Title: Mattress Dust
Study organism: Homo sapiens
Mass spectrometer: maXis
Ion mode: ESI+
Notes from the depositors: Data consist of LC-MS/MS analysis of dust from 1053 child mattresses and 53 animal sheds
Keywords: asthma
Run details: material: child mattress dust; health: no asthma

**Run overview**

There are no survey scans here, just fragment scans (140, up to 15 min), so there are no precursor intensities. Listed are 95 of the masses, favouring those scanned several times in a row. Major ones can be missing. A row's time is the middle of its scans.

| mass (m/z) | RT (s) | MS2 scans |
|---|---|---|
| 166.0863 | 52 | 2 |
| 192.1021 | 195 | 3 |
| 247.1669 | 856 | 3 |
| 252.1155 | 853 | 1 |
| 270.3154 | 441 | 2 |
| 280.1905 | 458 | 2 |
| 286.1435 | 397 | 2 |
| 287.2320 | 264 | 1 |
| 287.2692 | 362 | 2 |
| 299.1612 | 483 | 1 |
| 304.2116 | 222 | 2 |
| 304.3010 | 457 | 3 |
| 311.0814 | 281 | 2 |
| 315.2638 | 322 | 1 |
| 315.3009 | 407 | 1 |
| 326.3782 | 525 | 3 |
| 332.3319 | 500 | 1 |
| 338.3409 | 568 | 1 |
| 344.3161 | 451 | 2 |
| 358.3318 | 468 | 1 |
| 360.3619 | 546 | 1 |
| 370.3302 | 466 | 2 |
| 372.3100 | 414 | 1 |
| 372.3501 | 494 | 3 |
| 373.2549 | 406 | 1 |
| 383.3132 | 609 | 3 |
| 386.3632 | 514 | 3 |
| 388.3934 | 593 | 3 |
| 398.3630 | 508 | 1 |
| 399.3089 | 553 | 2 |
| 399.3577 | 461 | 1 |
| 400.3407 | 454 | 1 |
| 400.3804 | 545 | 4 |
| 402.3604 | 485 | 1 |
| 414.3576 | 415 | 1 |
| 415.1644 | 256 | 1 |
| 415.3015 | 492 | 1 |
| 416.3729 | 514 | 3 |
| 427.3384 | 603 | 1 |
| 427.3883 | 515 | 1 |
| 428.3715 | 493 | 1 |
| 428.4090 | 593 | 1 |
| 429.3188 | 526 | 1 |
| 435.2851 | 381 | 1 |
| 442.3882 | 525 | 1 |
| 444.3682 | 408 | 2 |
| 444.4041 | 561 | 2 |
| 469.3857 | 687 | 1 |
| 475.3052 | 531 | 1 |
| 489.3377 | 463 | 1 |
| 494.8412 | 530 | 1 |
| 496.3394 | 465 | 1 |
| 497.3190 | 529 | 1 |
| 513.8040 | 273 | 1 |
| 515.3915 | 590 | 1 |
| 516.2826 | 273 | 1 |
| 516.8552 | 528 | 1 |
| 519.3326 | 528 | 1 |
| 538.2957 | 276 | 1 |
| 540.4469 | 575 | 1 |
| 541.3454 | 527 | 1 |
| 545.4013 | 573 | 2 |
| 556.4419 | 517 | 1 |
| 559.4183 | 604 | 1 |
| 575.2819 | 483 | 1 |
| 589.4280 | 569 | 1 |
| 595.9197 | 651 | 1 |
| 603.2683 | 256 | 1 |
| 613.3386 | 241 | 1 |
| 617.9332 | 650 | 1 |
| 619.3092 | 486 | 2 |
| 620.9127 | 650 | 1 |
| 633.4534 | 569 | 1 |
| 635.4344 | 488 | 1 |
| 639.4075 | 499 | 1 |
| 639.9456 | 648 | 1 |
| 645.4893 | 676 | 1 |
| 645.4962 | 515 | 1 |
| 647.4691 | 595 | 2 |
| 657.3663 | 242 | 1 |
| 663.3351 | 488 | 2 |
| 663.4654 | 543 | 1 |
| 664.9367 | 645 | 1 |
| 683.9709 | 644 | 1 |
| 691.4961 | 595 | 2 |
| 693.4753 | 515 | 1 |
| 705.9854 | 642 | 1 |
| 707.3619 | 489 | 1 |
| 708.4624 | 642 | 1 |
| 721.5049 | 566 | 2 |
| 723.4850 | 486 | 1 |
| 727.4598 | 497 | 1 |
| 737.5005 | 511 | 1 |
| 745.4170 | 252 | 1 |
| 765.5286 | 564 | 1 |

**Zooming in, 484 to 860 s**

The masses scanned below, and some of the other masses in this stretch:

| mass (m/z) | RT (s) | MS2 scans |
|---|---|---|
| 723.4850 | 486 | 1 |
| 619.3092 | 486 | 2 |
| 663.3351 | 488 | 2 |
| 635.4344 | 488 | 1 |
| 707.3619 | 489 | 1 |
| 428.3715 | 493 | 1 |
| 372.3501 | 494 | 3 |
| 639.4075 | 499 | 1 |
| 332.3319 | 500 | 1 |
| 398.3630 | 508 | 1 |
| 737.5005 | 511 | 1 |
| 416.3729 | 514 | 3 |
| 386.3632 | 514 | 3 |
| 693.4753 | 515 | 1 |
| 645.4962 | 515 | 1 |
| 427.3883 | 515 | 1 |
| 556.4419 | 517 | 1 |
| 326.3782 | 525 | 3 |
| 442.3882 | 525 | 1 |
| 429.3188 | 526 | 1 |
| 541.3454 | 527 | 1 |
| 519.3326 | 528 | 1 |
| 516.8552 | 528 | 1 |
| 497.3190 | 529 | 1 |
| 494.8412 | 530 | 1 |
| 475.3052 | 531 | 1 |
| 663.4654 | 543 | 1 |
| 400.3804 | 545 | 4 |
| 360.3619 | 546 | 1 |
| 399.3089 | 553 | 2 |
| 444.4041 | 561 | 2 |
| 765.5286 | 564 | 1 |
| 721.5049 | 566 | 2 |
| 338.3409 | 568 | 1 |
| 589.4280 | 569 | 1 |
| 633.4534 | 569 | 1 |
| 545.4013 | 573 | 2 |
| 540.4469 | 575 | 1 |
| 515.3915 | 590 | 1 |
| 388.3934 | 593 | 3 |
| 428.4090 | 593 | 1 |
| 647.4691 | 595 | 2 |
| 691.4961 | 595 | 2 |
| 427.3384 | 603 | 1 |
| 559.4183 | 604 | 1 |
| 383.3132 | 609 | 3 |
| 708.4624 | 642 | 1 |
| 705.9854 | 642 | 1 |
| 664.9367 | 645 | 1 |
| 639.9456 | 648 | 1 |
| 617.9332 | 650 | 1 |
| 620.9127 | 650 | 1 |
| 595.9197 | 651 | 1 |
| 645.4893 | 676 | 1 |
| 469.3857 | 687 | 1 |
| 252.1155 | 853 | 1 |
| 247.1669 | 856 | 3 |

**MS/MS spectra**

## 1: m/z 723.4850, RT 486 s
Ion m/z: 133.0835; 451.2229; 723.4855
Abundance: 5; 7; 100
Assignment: The ion is C35H72NaO13+. Another ion of the same compound would help confirm this.

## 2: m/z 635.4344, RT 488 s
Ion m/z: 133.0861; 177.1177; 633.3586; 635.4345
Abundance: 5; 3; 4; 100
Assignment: Ion formula probably C33H63O11+. Another ion of the same compound would help confirm this.

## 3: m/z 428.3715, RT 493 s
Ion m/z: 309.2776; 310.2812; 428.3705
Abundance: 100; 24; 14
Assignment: [M]+ of C25H50NO4; a weak lead is CCCCCCCCC=CCCCCCCCC(=O)OCC[N+](C)(CCO)CCO or something close to it. Estimated probability 0.59.
Peaks: 428.3705 precursor; 309.2776 C20H37O2+

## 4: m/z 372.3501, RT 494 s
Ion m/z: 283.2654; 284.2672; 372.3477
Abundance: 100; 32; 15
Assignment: [M]+ of C22H46NO3; a weak lead is 2-hexadecanoyloxyethyl-(2-hydroxyethyl)-dimethylazanium, CCCCCCCCCCCCCCCC(=O)OCC[N+](C)(C)CCO or something close to it. Estimated probability 0.63. Class: Organonitrogen compounds.
Peaks: 372.3477 precursor; 283.2654 C18H35O2+

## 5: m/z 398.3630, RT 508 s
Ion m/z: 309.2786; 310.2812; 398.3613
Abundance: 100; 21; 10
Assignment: [M]+ of C24H48NO3; a weak lead is CCCCCCCCC=CCCCCCCCC(=O)OCC[N+](C)(C)CCO or something close to it. Estimated probability 0.58. Class: Fatty Acyls.
Peaks: 398.3613 precursor; 309.2786 C20H37O2+

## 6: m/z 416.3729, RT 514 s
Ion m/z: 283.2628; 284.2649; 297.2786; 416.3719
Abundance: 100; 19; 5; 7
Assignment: Ion formula probably C24H50NO4+. Estimated probability 0.71.
Peaks: 416.3719 precursor; 297.2786 C19H37O2+; 283.2628 C18H35O2+

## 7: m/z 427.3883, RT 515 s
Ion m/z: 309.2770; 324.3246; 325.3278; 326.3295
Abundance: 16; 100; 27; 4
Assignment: [M+H]+ of C25H50N2O3; a weak lead is carboxymethyl-dimethyl-[3-(octadecanoylamino)propyl]azanium, CCCCCCCCCCCCCCCCCC(=O)NCCC[N+](C)(C)CC(=O)[O-] or something close to it. Estimated probability 0.68.
Peaks: 324.3246 C21H42NO+; 309.2770 C20H37O2+

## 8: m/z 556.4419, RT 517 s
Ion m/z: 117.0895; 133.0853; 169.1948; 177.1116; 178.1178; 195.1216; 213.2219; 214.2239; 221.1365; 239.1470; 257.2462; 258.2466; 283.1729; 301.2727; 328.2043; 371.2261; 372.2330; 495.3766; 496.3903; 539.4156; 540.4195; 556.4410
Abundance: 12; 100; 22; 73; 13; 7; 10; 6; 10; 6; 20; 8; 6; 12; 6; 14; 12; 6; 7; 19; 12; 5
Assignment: [M+NH4]+ of C28H58O9; a weak lead is Octaethylene glycol monododecyl ether, CCCCCCCCCCCCOCCOCCOCCOCCOCCOCCOCCOCCO or something close to it. Estimated probability 0.59. Class: Organooxygen compounds.
Peaks: 556.4410 precursor; 539.4156 C28H59O9+; 371.2261 C16H35O9+; 301.2727 C18H37O3+; 283.1729 C12H27O7+; 257.2462 C16H33O2+; 239.1470 C10H23O6+; 221.1365 C10H21O5+; 213.2219 C14H29O+; 195.1216 C8H19O5+; 177.1116 C8H17O4+; 169.1948 C12H25+; 133.0853 C6H13O3+; 117.0895 C6H13O2+

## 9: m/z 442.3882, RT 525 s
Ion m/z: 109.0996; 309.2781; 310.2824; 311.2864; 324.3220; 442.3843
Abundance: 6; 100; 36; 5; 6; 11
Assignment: Ion formula probably C26H52NO4+. A better scan would help confirm this. Estimated probability 0.87.
Peaks: 442.3843 precursor; 309.2781 C20H37O2+; 109.0996 C8H13+

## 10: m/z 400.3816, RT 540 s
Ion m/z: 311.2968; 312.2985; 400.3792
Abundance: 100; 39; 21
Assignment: [M]+ of C24H50NO3; a weak lead is 2-hydroxyethyl-dimethyl-(2-octadecanoyloxyethyl)azanium, CCCCCCCCCCCCCCCCCC(=O)OCC[N+](C)(C)CCO or something close to it. Estimated probability 0.59.
Peaks: 400.3792 precursor; 311.2968 C20H39O2+

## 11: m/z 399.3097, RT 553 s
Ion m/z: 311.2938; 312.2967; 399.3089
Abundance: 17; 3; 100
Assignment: [M+Na]+ of C21H44O5; a weak lead is 2-[2-[2-(2-tridecan-7-yloxyethoxy)ethoxy]ethoxy]ethanol, CCCCCCC(CCCCCC)OCCOCCOCCOCCO or something close to it. Estimated probability 0.52. Class: Organooxygen compounds. Another ion of the same compound would help confirm this.
Peaks: 399.3089 precursor; 311.2938 C20H39O2+

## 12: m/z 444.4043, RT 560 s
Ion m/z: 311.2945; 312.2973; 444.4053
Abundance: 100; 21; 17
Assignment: Ion formula probably C26H54NO4+. Estimated probability 0.68.
Peaks: 444.4053 precursor; 311.2945 C20H39O2+
Possible structures for C26H54NO4 [M]+ (probability): CCCCCCCCCCCCCCCCCC(=O)OCC[N+](C)(C)CCOCCO (in silico) (11%); other (89%)

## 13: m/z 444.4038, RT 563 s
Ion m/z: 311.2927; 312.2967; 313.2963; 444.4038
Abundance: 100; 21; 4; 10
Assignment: Ion formula probably C26H54NO4+. Estimated probability 0.68.
Peaks: 444.4038 precursor; 311.2927 C20H39O2+
Possible structures for C26H54NO4 [M]+ (probability): CCCCCCCCCCCCCCCCCC(=O)OCC[N+](C)(C)CCOCCO (in silico) (11%); other (89%)

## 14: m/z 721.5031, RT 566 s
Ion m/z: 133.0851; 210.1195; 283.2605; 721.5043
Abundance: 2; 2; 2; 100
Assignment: Likely formula C36H74O12 ([M+Na]+, ion C36H74NaO12+). Estimated probability 0.85. Class: Organooxygen compounds. Another ion of the same compound would help confirm this.
Peaks: 721.5043 precursor; 283.2605 C18H35O2+; 133.0851 C6H13O3+

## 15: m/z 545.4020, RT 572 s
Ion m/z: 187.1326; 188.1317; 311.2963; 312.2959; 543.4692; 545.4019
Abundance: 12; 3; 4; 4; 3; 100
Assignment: Likely formula C28H58O8 ([M+Na]+, ion C28H58NaO8+). Estimated probability 0.85. Class: Organooxygen compounds. Another ion of the same compound would help confirm this.
Peaks: 545.4019 precursor; 311.2963 C20H39O2+; 187.1326 C10H19O3+

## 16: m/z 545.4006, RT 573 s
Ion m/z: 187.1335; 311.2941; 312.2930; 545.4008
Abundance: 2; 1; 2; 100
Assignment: Ion formula probably C28H58NaO8+. A better scan would help confirm this. Estimated probability 0.79.
Peaks: 545.4008 precursor; 311.2941 C20H39O2+; 187.1335 C10H19O3+

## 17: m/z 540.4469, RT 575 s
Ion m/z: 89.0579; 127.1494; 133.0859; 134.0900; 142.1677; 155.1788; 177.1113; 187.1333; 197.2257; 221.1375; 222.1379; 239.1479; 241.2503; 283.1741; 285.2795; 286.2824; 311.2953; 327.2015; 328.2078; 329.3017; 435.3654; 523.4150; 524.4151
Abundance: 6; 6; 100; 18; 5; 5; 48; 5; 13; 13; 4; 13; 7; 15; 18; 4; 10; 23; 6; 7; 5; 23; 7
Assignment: Appears at about the same time as scan 15, and the two masses fit one molecule, C28H58O8, as [M+Na]+ there and [M+NH4]+ here. That would make the ion C28H62NO8+.
Peaks: 524.4151 C27H58NO8+; 523.4150 C28H59O8+; 435.3654 C24H51O6+; 327.2015 C14H31O8+; 285.2795 C18H37O2+; 283.1741 C12H27O7+; 241.2503 C16H33O+; 239.1479 C10H23O6+; 197.2257 C14H29+; 187.1333 C10H19O3+; 155.1788 C11H23+; 127.1494 C9H19+
Possible structures for C28H58O8 [M+NH4]+ (probability): CCCCCCCCCCCCCCOCCOCCOCCOCCOCCOCCOCCO (36%); other (64%)

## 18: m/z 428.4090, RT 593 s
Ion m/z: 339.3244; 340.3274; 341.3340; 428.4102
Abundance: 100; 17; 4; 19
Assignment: Likely formula C26H54NO3 ([M]+, ion C26H54NO3+). Estimated probability 0.81.
Peaks: 428.4102 precursor; 339.3244 C22H43O2+
Possible structures for C26H54NO3 [M]+ (probability): CCCCCCCCCCCCCCCCCCCC(=O)OCC[N+](C)(C)CCO (in silico) (17%); other (83%)

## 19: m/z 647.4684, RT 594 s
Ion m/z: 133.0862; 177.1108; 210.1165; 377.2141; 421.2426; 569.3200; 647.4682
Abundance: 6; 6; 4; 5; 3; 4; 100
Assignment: Ion formula probably C33H68NaO10+. A better scan would help confirm this. Estimated probability 0.73.
Peaks: 647.4682 precursor; 421.2426 C18H38NaO9+; 377.2141 C16H34NaO8+; 177.1108 C8H17O4+; 133.0862 C6H13O3+
Possible structures for C33H68O10 [M+Na]+ (probability): CCCCCCCCCCCCCCCOCCOCCOCCOCCOCCOCCOCCOCCOCCO (15%); CCCCCCCCCCCCOCC(C)OCC(C)OCC(C)OCCOCCOCCOCCOCCOCCO (6%); CCCCCCCCCCCCCOCCOCCOCCOCCOCCOCCOCCOCCOCCOCC (5%); other (74%)

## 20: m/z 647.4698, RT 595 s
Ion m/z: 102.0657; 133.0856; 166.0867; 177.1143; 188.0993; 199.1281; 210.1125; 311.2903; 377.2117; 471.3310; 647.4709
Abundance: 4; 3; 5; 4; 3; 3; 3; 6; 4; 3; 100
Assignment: Ion formula probably C33H68NaO10+. A better scan would help confirm this.

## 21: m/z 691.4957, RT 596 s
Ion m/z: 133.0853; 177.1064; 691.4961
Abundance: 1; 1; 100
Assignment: Ion formula probably C35H72NaO11+. Another ion of the same compound would help confirm this.

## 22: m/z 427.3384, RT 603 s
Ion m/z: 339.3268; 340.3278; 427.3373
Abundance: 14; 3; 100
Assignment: [M+Na]+ of C23H48O5; a weak lead is 2-[2-[2-(2-pentadecoxyethoxy)ethoxy]ethoxy]ethanol, CCCCCCCCCCCCCCCOCCOCCOCCOCCO or something close to it. Estimated probability 0.64. Class: Organooxygen compounds. Another ion of the same compound would help confirm this.
Peaks: 427.3373 precursor; 339.3268 C22H43O2+

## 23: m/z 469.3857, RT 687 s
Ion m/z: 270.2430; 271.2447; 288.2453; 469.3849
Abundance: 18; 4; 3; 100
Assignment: The ion is C26H54NaO5+. Another ion of the same compound would help confirm this.

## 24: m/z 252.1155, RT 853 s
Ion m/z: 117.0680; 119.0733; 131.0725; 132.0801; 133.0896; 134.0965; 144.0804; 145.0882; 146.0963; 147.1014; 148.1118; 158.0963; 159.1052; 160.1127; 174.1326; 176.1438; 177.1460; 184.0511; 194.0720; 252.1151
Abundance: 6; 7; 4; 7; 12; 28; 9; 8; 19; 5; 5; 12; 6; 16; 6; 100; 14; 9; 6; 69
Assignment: Candidate ion formulas, none certain: C14H19ClNO+ 0.31.

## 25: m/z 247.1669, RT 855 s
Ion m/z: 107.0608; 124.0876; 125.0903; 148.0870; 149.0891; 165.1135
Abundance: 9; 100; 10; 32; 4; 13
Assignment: Ion formula probably C12H19N6+. Estimated probability 0.74.
Peaks: 165.1135 C8H13N4+; 148.0870 C8H10N3+; 124.0876 C6H10N3+; 107.0608 C6H7N2+

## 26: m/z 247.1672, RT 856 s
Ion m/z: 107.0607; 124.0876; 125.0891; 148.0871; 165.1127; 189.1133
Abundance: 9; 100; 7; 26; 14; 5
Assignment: Ion formula probably C12H19N6+. Estimated probability 0.74.
Peaks: 189.1133 C10H13N4+; 165.1127 C8H13N4+; 148.0871 C8H10N3+; 124.0876 C6H10N3+; 107.0607 C6H7N2+

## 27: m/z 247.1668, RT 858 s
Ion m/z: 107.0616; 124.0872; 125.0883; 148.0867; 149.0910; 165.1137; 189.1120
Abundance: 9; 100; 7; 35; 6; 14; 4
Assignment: Ion formula probably C12H19N6+. Estimated probability 0.74.
Peaks: 189.1120 C10H13N4+; 165.1137 C8H13N4+; 148.0867 C8H10N3+; 124.0872 C6H10N3+; 107.0616 C6H7N2+

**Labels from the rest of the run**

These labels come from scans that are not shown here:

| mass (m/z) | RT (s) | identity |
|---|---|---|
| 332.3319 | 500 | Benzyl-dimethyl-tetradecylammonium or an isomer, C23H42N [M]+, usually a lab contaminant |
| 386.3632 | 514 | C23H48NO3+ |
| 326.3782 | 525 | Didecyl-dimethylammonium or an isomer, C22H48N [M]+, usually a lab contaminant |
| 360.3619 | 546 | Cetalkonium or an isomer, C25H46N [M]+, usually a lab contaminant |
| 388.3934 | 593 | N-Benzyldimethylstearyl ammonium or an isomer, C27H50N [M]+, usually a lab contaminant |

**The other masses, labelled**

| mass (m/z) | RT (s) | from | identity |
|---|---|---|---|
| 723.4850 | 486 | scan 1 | probably C35H72NaO13+ |
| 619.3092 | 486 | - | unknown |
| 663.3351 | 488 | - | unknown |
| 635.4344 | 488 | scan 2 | tentatively C33H63O11+ |
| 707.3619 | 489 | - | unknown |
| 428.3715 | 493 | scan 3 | tentatively CCCCCCCCC=CCCCCCCCC(=O)OCC[N+](C)(CCO)CCO or an isomer, C25H50NO4 [M]+, usually a lab contaminant |
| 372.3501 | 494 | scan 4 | tentatively 2-hexadecanoyloxyethyl-(2-hydroxyethyl)-dimethylazanium or an isomer, C22H46NO3 [M]+ |
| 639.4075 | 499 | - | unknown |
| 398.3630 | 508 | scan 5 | tentatively CCCCCCCCC=CCCCCCCCC(=O)OCC[N+](C)(C)CCO or an isomer, C24H48NO3 [M]+, usually a lab contaminant |
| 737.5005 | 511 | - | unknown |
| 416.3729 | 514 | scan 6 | tentatively C24H50NO4+ |
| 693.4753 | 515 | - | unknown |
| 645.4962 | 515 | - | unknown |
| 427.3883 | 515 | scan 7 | tentatively carboxymethyl-dimethyl-[3-(octadecanoylamino)propyl]azanium or an isomer, C25H50N2O3 [M+H]+, usually a lab contaminant |
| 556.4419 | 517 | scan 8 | tentatively Octaethylene glycol monododecyl ether or an isomer, C28H58O9 [M+NH4]+, usually a lab contaminant |
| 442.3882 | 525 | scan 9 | tentatively C26H52NO4+ |
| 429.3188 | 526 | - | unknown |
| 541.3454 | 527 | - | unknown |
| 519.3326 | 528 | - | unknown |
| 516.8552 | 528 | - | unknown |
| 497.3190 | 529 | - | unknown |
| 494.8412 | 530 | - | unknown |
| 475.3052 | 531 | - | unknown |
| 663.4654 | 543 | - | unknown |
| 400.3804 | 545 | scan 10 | tentatively 2-hydroxyethyl-dimethyl-(2-octadecanoyloxyethyl)azanium or an isomer, C24H50NO3 [M]+, usually a lab contaminant |
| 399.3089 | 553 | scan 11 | tentatively 2-[2-[2-(2-tridecan-7-yloxyethoxy)ethoxy]ethoxy]ethanol or an isomer, C21H44O5 [M+Na]+, usually a lab contaminant |
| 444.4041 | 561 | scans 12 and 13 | tentatively C26H54NO4+ |
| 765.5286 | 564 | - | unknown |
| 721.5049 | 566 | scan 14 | probably C36H74O12 [M+Na]+ |
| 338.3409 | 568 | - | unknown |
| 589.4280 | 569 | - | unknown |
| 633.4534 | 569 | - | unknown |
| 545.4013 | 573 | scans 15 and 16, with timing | probably [M+Na]+ of the molecule that gives 540.4469 (C28H58O8) |
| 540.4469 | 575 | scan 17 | probably C28H58O8 [M+NH4]+ |
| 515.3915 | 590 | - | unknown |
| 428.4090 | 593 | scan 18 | probably C26H54NO3 [M]+ |
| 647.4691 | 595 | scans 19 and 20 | tentatively C33H68NaO10+ |
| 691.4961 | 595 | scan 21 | tentatively C35H72NaO11+ |
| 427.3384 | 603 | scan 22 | tentatively 2-[2-[2-(2-pentadecoxyethoxy)ethoxy]ethoxy]ethanol or an isomer, C23H48O5 [M+Na]+, usually a lab contaminant |
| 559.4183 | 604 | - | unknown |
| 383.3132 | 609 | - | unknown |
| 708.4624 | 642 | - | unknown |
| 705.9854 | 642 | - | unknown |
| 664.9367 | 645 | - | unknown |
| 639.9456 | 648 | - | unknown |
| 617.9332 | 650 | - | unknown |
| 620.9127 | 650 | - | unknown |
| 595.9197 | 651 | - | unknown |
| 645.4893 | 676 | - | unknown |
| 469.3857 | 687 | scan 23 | probably C26H54NaO5+ |
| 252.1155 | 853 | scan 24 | unknown |
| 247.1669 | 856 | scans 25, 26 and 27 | tentatively C12H19N6+ |

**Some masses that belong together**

- At 575 s, 2 masses probably come from one molecule, C28H58O8: 540.4469 [M+NH4]+ and 545.4013 [M+Na]+.